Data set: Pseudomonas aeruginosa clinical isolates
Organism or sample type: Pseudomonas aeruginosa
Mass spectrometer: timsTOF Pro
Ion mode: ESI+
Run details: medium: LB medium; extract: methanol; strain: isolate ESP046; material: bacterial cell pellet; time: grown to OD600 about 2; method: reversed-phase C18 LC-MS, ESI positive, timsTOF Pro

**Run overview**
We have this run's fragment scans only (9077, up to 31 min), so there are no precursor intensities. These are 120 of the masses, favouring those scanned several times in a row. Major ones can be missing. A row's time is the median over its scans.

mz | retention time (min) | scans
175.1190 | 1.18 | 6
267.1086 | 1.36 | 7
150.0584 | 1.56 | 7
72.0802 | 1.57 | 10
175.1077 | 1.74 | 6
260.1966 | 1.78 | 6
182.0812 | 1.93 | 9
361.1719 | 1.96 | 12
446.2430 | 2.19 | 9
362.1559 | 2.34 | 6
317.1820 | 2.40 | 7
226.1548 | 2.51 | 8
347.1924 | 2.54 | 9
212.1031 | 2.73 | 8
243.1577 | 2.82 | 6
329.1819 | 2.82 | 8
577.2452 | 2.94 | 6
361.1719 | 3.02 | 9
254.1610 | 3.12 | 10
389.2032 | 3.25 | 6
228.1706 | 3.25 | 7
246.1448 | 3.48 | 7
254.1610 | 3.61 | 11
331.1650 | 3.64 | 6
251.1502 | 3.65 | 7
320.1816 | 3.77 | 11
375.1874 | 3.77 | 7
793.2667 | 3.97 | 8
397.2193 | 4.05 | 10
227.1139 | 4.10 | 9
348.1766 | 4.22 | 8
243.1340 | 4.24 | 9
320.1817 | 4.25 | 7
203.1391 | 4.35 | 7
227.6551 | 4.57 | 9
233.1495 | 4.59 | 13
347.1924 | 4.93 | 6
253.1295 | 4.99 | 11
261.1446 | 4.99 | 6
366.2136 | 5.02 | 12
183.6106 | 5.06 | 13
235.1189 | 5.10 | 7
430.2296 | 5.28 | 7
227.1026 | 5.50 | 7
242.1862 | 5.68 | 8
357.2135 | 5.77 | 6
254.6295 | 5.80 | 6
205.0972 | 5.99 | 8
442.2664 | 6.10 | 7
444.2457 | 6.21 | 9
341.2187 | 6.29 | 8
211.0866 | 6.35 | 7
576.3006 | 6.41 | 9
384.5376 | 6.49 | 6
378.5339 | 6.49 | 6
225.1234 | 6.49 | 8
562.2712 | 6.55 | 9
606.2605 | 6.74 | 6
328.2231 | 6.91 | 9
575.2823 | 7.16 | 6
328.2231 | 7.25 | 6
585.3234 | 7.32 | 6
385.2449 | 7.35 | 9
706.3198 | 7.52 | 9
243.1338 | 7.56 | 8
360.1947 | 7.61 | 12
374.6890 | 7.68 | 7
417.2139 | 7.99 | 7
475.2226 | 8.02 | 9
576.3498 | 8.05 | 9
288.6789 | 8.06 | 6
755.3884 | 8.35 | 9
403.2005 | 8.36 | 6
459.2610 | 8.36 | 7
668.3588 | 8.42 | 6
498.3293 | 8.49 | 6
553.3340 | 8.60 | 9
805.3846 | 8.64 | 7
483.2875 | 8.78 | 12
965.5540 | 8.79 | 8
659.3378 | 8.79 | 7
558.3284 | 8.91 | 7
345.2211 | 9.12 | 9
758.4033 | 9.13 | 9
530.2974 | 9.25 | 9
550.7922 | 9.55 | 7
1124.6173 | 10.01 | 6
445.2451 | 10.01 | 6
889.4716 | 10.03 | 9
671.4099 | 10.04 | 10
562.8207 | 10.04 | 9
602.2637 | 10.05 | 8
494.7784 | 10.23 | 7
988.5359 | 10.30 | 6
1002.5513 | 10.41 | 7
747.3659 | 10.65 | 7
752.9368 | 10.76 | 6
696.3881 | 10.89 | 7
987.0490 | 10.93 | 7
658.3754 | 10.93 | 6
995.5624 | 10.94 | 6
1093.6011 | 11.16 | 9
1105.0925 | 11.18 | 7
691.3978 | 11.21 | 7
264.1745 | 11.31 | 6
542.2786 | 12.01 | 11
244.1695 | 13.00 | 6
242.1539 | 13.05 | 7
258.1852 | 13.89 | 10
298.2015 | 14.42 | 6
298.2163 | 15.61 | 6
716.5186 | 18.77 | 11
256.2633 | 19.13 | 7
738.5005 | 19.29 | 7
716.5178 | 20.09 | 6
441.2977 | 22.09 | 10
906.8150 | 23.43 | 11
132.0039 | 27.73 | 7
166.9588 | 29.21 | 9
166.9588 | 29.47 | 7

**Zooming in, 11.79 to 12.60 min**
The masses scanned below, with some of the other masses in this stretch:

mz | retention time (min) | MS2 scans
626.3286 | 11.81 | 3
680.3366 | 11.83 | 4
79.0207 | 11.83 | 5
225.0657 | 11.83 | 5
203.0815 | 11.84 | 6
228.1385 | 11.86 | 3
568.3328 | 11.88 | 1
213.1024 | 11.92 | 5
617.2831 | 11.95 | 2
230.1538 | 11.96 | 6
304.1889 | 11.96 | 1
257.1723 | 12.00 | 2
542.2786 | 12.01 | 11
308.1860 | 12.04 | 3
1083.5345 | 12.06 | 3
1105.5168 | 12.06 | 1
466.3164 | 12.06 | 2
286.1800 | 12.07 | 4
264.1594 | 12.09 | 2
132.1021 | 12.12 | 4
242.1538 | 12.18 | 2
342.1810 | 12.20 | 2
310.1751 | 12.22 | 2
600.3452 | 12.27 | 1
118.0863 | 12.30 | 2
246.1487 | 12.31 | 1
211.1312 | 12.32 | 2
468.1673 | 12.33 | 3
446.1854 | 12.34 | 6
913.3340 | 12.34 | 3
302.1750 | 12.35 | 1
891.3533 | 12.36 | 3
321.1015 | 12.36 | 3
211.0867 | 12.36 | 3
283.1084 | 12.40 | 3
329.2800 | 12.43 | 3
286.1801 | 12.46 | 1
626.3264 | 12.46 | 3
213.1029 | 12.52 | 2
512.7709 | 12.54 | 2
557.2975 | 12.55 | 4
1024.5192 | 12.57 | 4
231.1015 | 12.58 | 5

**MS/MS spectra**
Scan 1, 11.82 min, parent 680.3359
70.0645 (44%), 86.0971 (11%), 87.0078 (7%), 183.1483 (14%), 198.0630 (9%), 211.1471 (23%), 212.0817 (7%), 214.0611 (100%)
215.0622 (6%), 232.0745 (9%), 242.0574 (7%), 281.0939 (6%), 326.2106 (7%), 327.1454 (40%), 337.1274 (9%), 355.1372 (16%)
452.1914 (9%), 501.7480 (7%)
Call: Low-mass fragments fit 87.0078 C3H3O3+, 86.0971 C5H12N+, 70.0645 C4H8N+. Possible markers: 70.0645 (proline immonium).

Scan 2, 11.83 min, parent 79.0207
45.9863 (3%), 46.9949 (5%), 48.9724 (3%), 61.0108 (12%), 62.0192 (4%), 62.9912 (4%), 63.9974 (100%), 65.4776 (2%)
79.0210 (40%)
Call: Precursor loses H2O to 61.0108. [M+H]+ of C2H6OS, probably Dimethyl sulfoxide, C[S+](C)[O-].
Structure candidates for C2H6OS [M+H]+, most likely first:
Dimethyl sulfoxide, C[S+](C)[O-], p=78%
something else, p=22%

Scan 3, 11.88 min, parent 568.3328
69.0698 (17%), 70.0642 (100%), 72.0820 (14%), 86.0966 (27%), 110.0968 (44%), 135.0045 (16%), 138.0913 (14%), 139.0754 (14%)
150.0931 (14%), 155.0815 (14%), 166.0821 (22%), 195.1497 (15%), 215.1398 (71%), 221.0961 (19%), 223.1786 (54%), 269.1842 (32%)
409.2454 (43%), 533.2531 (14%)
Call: Low-mass fragments fit 155.0815 C7H11N2O2+, 138.0913 C8H12NO+, 110.0968 C7H12N+, 86.0966 C5H12N+, 69.0698 C5H9+. Possible markers: 86.0966 (leucine or isoleucine immonium).

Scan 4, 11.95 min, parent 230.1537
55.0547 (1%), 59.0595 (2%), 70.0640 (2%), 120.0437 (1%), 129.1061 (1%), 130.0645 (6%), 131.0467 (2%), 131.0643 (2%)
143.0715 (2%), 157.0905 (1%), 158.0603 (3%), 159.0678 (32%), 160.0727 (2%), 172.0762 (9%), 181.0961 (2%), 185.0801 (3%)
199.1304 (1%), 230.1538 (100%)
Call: Ion C15H20NO+, likely [M+H]+ of C15H19NO; structure open. This scan alone may not settle the call.
Structure candidates for C15H19NO [M+H]+, most likely first:
2-hexyl-1H-quinolin-4-one, CCCCCCc1cc(=O)c2ccccc2[nH]1 (in silico), p=10%
2-(2,3-dimethylbutyl)quinoline-4-one, CC(C)C(C)Cc1cc(=O)c2ccccc2[nH]1, p=4%
something else, p=86%

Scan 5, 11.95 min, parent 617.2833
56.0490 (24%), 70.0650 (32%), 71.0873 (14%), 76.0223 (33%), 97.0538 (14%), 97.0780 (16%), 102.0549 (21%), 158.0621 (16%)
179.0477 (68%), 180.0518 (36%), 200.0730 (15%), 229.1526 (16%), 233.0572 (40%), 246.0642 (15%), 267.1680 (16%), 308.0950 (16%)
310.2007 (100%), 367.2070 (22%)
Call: Low-mass fragments fit 102.0549 C4H8NO2+, 70.0650 C4H8N+, 56.0490 C3H6N+. Possible markers: 70.0650 (proline immonium).

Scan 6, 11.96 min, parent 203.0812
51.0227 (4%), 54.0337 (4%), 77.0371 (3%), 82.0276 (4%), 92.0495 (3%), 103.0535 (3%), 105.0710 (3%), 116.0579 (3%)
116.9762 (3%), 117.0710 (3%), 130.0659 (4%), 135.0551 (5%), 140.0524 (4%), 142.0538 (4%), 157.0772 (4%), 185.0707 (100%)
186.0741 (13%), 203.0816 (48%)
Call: Precursor loses H2O to 185.0707. [M+H]+ of C11H10N2O2; best candidate, uncertain: Vasicinone, O=c1c2ccccc2nc2n1CCC2O. Class: Diazanaphthalenes.
Structure candidates for C11H10N2O2 [M+H]+, most likely first:
Vasicinone, O=c1c2ccccc2nc2n1CCC2O, p=64%
something else, p=36%

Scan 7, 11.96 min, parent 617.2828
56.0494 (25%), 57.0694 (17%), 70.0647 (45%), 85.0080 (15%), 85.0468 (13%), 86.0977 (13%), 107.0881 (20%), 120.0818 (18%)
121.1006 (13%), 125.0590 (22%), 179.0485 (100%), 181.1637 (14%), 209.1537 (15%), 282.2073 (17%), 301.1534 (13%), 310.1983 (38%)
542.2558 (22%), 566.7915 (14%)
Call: Low-mass fragments fit 121.1006 C9H13+, 70.0647 C4H8N+, 57.0694 C4H9+, 56.0494 C3H6N+. Possible markers: 70.0647 (proline immonium).

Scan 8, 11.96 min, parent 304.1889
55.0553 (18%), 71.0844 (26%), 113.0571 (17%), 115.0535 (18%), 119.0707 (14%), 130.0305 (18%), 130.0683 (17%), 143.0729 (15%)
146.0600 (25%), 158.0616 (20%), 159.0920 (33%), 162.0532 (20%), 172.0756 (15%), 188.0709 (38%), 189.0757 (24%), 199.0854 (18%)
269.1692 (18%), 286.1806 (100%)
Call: Low-mass fragments fit 119.0707 C5H11O3+.

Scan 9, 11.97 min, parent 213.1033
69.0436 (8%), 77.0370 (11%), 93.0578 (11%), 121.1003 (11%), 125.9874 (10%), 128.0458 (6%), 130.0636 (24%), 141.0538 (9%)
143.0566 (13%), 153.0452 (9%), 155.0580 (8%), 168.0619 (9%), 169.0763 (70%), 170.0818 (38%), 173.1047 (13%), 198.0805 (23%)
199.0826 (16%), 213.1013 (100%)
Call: Composition C13H13N2O+; not identified further. This scan alone may not settle the call.

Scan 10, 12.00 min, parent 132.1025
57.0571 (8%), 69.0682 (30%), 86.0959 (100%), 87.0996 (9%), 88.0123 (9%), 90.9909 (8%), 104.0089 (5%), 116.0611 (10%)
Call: Ion C6H14NO2+, likely [M+H]+ of C6H13NO2; structure open. This scan alone may not settle the call.
Structure candidates for C6H13NO2 [M+H]+, most likely first:
Leucine, CC(C)CC(N)C(=O)O, p=28%
Norleucine, CCCCC(N)C(=O)O, p=7%
Isoleucine, CCC(C)C(N)C(=O)O, p=6%
something else, p=59%

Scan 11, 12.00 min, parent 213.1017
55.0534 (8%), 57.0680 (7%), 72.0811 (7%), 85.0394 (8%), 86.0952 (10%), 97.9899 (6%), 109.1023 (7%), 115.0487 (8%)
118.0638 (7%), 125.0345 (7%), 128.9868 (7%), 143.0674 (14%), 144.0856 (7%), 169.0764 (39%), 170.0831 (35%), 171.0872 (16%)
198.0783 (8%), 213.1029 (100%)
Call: Tentatively Harmine, COc1ccc2c(c1)[nH]c1c(C)nccc12 or a related isomer (C13H12N2O, [M+H]+).

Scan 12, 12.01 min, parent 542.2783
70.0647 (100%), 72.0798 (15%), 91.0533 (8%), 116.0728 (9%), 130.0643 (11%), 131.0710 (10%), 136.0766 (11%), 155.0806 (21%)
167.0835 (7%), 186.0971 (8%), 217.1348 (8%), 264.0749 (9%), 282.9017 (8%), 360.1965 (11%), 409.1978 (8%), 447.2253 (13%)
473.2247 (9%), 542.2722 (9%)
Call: Low-mass fragments fit 131.0710 C6H11O3+, 70.0647 C4H8N+. Possible markers: 70.0647 (proline immonium).

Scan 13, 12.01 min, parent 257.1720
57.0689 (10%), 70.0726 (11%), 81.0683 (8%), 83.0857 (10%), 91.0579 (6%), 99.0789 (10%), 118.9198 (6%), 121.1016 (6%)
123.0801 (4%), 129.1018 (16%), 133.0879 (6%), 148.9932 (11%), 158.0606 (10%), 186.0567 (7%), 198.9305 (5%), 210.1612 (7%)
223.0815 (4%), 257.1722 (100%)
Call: Unknown.

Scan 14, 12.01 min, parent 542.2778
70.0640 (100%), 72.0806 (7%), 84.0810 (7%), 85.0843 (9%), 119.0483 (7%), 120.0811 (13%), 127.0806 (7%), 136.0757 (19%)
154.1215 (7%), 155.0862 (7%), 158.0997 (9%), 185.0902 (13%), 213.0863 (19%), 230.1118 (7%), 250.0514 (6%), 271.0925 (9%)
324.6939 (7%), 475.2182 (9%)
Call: Low-mass fragments fit 155.0862 C12H11+, 136.0757 C8H10NO+, 120.0811 C8H10N+, 84.0810 C5H10N+, 72.0806 C4H10N+. Possible markers: 136.0757 (tyrosine immonium).

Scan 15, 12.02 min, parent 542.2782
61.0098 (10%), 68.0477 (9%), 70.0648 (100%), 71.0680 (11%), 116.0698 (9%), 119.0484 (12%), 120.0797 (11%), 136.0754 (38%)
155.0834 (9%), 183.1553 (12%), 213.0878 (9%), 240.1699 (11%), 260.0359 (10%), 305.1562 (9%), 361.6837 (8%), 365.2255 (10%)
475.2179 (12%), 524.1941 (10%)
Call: Low-mass fragments fit 70.0648 C4H8N+. Possible markers: 70.0648 (proline immonium).

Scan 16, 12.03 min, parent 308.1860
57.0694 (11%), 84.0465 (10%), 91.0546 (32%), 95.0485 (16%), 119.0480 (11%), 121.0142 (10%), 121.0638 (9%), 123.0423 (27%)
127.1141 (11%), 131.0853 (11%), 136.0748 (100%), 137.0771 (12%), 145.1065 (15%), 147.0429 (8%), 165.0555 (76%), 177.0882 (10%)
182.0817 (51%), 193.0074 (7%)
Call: Composition C17H26NO4+; not identified further. Class: Carboxylic acids and derivatives. This scan alone may not settle the call.

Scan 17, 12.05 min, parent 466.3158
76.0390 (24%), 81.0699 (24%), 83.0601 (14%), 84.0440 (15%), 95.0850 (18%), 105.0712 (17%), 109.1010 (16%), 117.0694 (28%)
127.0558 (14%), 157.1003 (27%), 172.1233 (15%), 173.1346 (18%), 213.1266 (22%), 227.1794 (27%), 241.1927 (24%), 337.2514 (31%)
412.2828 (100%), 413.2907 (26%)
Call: Tentatively glycocholic acid, CC(CCC(=O)NCC(=O)O)C1CCC2C3C(O)CC4CC(O)CCC4(C)C3CC(O)C12C or a related isomer (C26H43NO6, [M+H]+). Class: Steroids and steroid derivatives.

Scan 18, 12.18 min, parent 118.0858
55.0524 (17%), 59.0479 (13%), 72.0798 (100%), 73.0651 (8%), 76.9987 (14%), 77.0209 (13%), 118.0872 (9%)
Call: Precursor loses CH2O2 to 72.0798. Best ion formula, uncertain: C5H12NO2+.

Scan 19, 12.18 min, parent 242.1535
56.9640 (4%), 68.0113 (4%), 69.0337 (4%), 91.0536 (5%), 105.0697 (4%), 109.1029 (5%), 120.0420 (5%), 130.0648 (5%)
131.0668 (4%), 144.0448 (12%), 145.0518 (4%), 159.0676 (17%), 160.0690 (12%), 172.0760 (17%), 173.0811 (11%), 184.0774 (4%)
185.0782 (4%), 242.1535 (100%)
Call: Composition C16H20NO+; not identified further.

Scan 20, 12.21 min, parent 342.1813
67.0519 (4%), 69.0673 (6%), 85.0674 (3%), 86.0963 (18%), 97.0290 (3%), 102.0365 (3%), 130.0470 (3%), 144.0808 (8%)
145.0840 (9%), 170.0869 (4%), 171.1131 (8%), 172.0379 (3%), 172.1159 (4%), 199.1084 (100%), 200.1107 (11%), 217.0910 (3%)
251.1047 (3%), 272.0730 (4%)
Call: Best ion formula, uncertain: C19H24N3O3+.

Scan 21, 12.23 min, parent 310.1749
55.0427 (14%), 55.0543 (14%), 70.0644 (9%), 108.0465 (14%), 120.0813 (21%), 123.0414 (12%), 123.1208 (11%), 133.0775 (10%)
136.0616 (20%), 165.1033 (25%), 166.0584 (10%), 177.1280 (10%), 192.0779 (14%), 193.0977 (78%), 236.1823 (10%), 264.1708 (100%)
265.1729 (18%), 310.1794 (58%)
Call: Precursor loses CH2O2 to 264.1708. Low-mass fragments fit 136.0616 C5H6N5+, 120.0813 C8H10N+, 55.0543 C4H7+. Possible markers: 136.0616 (protonated adenine), 120.0813 (phenylalanine immonium). Tentative formulas, best first: C15H24N3O4+ 0.47.

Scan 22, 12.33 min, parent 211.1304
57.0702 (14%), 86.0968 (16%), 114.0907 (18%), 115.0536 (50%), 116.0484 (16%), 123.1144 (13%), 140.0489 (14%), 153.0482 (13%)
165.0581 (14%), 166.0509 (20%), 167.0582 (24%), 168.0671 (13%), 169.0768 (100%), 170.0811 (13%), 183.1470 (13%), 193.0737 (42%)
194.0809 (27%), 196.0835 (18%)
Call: Low-mass fragments fit 86.0968 C5H12N+, 57.0702 C4H9+. Possible markers: 86.0968 (leucine or isoleucine immonium).

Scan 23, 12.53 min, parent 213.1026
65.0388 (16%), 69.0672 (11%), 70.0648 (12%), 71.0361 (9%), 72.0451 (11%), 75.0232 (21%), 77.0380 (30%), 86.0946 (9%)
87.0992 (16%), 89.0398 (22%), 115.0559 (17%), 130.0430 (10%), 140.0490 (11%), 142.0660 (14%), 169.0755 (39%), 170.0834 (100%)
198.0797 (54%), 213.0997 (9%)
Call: [M+H]+ of C13H12N2O; best candidate, uncertain: Harmine, COc1ccc2c(c1)[nH]c1c(C)nccc12.
Structure candidates for C13H12N2O [M+H]+, most likely first:
Harmine, COc1ccc2c(c1)[nH]c1c(C)nccc12, p=58%
6-Methoxyharman, COc1ccc2[nH]c3c(C)nccc3c2c1, p=8%
something else, p=34%

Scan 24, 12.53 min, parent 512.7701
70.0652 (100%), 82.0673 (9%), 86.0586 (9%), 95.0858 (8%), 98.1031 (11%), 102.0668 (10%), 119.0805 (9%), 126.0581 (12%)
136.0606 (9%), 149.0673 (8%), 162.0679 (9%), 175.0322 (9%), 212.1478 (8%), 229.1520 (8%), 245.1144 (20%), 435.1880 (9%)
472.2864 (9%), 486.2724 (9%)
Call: Low-mass fragments fit 95.0858 C7H11+, 70.0652 C4H8N+. Possible markers: 70.0652 (proline immonium).

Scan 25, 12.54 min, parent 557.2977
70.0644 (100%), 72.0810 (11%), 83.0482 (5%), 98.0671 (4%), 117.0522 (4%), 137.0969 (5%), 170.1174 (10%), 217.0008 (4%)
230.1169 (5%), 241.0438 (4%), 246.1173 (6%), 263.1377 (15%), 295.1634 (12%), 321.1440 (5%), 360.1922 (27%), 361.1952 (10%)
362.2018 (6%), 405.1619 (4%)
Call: Ion C29H41N4O7+, likely [M+H]+ of C29H40N4O7; structure open. Class: Polypeptides. This scan alone may not settle the call.

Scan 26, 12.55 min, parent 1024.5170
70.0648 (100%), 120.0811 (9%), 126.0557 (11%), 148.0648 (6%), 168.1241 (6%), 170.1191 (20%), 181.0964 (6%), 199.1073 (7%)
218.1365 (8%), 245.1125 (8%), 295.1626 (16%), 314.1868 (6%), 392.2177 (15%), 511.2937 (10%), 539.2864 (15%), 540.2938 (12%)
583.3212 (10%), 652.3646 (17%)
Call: Low-mass fragments fit 168.1241 C7H14N5+, 126.0557 C6H8NO2+, 120.0811 C8H10N+, 70.0648 C4H8N+. Possible markers: 70.0648 (proline immonium).

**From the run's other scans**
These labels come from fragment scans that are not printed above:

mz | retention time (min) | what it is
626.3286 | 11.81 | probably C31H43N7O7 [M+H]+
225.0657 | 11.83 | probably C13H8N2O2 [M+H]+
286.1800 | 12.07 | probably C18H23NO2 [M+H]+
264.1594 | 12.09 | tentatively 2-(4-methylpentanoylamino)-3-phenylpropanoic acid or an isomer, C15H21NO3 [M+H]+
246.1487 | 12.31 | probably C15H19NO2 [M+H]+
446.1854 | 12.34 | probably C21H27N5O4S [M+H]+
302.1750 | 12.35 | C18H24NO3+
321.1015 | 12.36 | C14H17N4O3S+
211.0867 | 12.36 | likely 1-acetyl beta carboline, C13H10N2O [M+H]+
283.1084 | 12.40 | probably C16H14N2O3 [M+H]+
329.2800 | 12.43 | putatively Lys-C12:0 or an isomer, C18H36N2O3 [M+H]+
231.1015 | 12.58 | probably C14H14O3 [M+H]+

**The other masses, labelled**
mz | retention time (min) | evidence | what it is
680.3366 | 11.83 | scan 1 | not assigned
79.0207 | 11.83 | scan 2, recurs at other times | likely Dimethyl sulfoxide, C2H6OS [M+H]+, usually a lab contaminant (perhaps background, or a peak's tail)
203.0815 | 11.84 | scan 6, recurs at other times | tentatively Vasicinone, C11H10N2O2 [M+H]+ (perhaps background, or a peak's tail)
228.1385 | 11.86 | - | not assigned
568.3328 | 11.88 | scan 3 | not assigned
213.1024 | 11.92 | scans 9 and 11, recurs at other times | tentatively Harmine or an isomer, C13H12N2O [M+H]+ (perhaps background, or a peak's tail)
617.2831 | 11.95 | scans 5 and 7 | not assigned
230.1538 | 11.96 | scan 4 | probably C15H19NO [M+H]+
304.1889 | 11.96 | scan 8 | not assigned
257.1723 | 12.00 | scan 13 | not assigned
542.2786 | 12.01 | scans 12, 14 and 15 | not assigned
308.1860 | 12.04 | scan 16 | probably C17H26NO4+
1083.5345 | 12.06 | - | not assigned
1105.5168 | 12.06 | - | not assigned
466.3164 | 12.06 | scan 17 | tentatively glycocholic acid or an isomer, C26H43NO6 [M+H]+
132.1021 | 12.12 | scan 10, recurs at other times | probably C6H13NO2 [M+H]+ (perhaps background, or a peak's tail)
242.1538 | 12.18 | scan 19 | probably C16H20NO+
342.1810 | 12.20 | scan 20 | tentatively C19H24N3O3+
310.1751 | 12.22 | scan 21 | not assigned
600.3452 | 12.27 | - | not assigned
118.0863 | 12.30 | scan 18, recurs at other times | tentatively C5H12NO2+ (perhaps background, or a peak's tail)
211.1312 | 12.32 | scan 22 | not assigned
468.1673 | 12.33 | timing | probably [M+Na]+ of the molecule that gives 446.1854 (C21H27N5O4S)
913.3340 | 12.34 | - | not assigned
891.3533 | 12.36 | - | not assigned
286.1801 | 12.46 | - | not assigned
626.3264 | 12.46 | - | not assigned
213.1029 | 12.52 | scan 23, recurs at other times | tentatively Harmine, C13H12N2O [M+H]+ (perhaps background, or a peak's tail)
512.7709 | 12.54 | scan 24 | not assigned
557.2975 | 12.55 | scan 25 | probably C29H40N4O7 [M+H]+
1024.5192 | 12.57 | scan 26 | not assigned

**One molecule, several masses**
- At 12.34 min, 2 masses probably come from one molecule, C21H27N5O4S: 446.1854 [M+H]+ and 468.1673 [M+Na]+.